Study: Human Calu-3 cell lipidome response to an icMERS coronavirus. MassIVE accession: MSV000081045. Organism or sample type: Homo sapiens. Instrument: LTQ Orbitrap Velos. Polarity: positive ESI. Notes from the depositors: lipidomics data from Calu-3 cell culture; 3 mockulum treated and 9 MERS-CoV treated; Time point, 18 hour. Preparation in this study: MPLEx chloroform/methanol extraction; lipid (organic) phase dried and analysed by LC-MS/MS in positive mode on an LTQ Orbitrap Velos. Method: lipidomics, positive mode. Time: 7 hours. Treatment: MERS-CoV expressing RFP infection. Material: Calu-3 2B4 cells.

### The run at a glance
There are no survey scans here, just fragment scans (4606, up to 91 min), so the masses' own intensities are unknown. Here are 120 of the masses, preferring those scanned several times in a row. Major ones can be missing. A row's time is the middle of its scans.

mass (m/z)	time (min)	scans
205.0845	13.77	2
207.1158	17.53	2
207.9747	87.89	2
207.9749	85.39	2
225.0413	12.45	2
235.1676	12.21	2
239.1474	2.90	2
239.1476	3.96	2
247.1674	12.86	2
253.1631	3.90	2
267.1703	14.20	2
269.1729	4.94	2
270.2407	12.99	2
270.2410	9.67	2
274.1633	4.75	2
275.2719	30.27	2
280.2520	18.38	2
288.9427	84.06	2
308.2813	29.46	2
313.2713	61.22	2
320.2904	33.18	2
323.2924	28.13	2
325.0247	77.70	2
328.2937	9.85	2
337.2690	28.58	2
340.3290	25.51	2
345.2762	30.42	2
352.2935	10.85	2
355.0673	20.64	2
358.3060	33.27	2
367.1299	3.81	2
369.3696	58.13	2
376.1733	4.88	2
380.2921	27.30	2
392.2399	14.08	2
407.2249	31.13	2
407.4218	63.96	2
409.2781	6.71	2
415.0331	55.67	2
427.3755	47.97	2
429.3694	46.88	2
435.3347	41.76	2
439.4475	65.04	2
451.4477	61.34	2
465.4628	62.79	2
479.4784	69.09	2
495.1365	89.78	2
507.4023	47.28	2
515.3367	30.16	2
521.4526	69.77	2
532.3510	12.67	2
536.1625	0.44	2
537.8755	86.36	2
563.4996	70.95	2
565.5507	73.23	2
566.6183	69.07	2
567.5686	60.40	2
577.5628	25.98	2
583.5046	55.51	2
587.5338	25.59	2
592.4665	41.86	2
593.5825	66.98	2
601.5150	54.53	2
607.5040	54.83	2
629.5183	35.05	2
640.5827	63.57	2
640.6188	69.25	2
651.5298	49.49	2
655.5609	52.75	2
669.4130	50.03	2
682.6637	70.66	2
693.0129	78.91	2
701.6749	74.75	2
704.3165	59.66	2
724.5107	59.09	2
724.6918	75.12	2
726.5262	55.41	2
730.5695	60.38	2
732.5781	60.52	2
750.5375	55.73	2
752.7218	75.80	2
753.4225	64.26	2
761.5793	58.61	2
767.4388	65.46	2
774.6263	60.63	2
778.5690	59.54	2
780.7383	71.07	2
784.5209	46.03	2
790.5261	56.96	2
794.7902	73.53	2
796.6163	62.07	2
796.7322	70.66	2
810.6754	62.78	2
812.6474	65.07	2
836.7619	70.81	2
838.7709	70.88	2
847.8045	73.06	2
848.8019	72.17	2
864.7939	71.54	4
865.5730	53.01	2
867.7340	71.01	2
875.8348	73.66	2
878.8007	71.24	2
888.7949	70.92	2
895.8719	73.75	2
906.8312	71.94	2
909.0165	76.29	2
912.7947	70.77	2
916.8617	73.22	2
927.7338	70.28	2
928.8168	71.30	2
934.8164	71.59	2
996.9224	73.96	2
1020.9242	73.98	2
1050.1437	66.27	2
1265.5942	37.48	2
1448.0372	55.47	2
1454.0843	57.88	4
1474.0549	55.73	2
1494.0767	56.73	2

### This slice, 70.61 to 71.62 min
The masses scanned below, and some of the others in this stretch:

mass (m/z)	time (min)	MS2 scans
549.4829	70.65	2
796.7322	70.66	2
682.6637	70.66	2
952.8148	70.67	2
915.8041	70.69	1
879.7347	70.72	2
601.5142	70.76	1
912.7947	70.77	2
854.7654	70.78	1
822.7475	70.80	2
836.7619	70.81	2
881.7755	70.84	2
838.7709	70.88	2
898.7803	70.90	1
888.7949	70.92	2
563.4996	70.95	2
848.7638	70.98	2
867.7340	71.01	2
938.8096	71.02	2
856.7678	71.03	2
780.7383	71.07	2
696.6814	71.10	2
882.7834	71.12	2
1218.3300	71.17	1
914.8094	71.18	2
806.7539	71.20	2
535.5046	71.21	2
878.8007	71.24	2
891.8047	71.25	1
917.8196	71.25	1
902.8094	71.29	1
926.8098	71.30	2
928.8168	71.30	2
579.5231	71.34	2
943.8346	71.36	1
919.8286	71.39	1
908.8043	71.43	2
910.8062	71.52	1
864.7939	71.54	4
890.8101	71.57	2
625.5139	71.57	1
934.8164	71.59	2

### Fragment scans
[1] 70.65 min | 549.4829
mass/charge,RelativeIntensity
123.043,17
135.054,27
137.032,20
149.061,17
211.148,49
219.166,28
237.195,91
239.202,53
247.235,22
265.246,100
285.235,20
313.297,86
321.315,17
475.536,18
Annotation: Composition C35H65O4+; not identified further. A better scan would help confirm this.

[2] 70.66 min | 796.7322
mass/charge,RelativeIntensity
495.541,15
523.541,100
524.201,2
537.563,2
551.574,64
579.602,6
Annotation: Best ion formula, uncertain: C49H98NO6+.
Peak formulas, by exact mass:
  523.541 = C35H71O2+
  551.574 = C37H75O2+

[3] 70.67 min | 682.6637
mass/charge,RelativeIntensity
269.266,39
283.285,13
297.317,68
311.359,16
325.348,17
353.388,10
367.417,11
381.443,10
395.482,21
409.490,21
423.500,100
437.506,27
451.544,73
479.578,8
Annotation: Composition C43H88NO4+; not identified further. A better scan would help confirm this.

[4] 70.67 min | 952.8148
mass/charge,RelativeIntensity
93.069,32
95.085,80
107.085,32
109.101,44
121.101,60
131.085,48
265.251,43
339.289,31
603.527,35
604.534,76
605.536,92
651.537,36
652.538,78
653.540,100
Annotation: Composition C61H108NO6+; not identified further. Class: Glycerolipids. What was isolated is the M+2 isotope of that ion.

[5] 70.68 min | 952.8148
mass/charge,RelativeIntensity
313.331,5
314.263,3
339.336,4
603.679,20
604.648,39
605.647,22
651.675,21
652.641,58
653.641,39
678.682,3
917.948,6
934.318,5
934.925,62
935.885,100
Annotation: Best ion formula, uncertain: C61H108NO6+. What was isolated is the M+2 isotope of that ion.

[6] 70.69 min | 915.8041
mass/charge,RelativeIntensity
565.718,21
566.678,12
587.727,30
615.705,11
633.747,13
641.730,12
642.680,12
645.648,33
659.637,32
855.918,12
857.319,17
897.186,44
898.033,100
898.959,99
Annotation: Best ion formula, uncertain: C57H107N2O6+. This ion alone may not settle the call.

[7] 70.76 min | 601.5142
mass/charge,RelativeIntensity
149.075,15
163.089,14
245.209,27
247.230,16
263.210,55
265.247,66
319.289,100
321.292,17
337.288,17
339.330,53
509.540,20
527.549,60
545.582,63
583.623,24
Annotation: Best ion formula, uncertain: C39H69O4+. A better scan would help confirm this. Some main peaks are unassigned, so the spectrum may be mixed.

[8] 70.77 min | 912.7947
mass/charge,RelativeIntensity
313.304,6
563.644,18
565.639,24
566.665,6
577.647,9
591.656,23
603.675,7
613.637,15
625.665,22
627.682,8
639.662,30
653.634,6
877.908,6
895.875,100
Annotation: Best ion formula, uncertain: C58H106NO6+.

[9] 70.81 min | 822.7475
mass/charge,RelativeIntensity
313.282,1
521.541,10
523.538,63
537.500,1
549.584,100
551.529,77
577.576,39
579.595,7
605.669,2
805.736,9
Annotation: Best ion formula, uncertain: C51H100NO6+. A better scan would help confirm this.

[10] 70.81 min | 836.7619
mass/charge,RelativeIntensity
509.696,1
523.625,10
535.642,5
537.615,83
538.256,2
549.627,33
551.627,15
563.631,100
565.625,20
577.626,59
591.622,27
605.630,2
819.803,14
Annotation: Composition C52H102NO6+; not identified further. A better scan would help confirm this.

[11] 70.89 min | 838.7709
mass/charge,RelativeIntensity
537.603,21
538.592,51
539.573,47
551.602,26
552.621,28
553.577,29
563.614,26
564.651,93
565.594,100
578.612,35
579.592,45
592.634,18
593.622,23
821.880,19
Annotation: Best ion formula, uncertain: C52H102NO6+. What was isolated is the M+2 isotope of that ion.

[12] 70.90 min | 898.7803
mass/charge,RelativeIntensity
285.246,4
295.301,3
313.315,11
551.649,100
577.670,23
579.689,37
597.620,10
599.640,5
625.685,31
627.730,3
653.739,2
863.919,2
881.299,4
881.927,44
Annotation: Best ion formula, uncertain: C57H104NO6+.

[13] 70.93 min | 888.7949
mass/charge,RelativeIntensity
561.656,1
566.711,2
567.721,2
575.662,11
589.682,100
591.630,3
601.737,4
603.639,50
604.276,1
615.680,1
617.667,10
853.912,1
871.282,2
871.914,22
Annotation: Best ion formula, uncertain: C56H106NO6+. A better scan would help confirm this.

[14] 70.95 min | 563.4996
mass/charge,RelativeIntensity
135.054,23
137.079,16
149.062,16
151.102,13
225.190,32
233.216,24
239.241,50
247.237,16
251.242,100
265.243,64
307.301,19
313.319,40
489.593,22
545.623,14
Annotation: Composition C36H67O4+; not identified further. A better scan would help confirm this.

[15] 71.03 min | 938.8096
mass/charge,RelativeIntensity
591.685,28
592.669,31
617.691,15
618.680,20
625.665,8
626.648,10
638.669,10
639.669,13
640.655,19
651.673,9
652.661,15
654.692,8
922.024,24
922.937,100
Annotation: Best ion formula, uncertain: C60H108NO6+.

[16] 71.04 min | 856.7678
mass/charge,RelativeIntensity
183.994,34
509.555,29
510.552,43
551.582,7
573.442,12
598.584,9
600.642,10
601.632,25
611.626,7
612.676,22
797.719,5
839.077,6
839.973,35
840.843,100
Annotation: Best ion formula, uncertain: C55H102NO5+. A better scan would help confirm this.

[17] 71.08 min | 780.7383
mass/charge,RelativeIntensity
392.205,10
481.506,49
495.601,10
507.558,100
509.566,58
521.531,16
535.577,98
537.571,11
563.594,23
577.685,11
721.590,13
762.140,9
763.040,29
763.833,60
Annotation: Best ion formula, uncertain: C49H98NO5+.

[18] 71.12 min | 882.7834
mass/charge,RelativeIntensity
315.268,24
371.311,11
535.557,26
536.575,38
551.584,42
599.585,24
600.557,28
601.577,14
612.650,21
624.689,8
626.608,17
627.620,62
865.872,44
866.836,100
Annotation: Best ion formula, uncertain: C57H104NO5+. A better scan would help confirm this.

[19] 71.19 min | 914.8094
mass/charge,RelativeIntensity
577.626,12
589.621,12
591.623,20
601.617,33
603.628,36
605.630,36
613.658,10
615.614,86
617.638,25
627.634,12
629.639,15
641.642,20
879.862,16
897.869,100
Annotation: Best ion formula, uncertain: C58H108NO6+. A better scan would help confirm this.

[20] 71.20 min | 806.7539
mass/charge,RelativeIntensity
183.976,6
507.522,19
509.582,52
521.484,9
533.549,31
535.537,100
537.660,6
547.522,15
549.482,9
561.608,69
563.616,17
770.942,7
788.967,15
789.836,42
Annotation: Best ion formula, uncertain: C51H100NO5+. A better scan would help confirm this.

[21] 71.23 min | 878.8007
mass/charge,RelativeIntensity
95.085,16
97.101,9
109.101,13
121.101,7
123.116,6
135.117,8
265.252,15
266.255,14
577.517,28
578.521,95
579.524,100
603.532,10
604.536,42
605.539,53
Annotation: Low-mass fragments fit 135.117 C10H15+, 123.116 C9H15+, 121.101 C9H13+, 109.101 C8H13+, 97.101 C7H13+, 95.085 C7H11+. No formula scored well. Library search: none.

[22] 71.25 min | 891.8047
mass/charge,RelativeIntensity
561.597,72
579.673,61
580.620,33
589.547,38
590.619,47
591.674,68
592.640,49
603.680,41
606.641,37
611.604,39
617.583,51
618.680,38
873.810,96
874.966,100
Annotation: Best ion formula, uncertain: C55H107N2O6+. This ion alone may not settle the call.

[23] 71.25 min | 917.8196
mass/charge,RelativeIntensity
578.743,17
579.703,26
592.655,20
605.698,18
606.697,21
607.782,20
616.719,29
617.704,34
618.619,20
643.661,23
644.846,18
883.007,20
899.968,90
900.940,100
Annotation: Best ion formula, uncertain: C57H109N2O6+. A better scan would help confirm this.

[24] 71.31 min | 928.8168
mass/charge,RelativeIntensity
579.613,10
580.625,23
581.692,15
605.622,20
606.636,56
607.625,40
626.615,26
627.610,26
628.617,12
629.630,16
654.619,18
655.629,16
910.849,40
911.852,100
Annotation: Composition C59H108NO6+; not identified further. What was isolated is the M+2 isotope of that ion.

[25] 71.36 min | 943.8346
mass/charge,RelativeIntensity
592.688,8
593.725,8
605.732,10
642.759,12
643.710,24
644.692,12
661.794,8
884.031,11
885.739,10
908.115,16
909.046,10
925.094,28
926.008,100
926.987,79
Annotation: Composition C59H111N2O6+; not identified further. This ion alone may not settle the call. Some main peaks are unassigned, so the spectrum may be mixed.

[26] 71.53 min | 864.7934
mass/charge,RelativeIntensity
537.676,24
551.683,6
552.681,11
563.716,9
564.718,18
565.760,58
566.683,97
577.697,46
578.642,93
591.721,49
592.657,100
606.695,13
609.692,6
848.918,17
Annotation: Best ion formula, uncertain: C54H106NO6+. A better scan would help confirm this.

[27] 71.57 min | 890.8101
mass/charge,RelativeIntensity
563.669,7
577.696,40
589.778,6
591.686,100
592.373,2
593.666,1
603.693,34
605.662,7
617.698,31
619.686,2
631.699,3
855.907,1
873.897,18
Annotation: Composition C56H108NO6+; not identified further. A better scan would help confirm this.

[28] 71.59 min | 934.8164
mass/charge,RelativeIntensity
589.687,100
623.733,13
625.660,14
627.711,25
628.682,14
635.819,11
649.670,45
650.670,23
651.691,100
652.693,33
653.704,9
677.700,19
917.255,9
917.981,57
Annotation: Best ion formula, uncertain: C61H108NO5+. A better scan would help confirm this.

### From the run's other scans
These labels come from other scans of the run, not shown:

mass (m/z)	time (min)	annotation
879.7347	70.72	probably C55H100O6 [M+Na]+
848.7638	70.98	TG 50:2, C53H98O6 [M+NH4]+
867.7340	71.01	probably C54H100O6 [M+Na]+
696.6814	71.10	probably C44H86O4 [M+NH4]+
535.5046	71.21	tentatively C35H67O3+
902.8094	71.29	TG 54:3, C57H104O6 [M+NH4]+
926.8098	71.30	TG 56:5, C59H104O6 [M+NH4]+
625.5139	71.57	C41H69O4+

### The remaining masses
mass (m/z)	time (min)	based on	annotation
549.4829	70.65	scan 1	probably C35H65O4+
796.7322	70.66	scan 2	tentatively C49H98NO6+
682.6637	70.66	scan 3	probably C43H88NO4+
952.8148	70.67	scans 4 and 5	perhaps an isotope peak of C61H108NO6+
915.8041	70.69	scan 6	tentatively C57H107N2O6+
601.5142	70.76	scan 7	tentatively C39H69O4+ (the spectrum may be mixed)
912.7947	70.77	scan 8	tentatively C58H106NO6+
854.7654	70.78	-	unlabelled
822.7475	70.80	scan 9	tentatively C51H100NO6+
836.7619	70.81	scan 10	probably C52H102NO6+
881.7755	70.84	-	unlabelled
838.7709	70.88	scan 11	perhaps an isotope peak of C52H102NO6+
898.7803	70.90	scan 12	tentatively C57H104NO6+
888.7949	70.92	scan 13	tentatively C56H106NO6+
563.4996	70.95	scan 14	probably C36H67O4+
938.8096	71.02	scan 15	tentatively C60H108NO6+
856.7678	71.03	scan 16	tentatively C55H102NO5+
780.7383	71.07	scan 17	tentatively C49H98NO5+
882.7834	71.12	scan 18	tentatively C57H104NO5+
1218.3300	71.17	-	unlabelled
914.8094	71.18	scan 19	tentatively C58H108NO6+
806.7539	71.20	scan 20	tentatively C51H100NO5+
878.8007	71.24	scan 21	unlabelled
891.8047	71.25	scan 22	tentatively C55H107N2O6+
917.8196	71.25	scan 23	tentatively C57H109N2O6+
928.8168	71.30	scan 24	perhaps an isotope peak of C59H108NO6+
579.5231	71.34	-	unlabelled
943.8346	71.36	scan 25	probably C59H111N2O6+ (the spectrum may be mixed)
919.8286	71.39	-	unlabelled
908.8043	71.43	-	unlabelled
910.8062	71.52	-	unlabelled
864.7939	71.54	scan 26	tentatively C54H106NO6+
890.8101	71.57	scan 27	probably C56H108NO6+
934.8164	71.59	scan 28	tentatively C61H108NO5+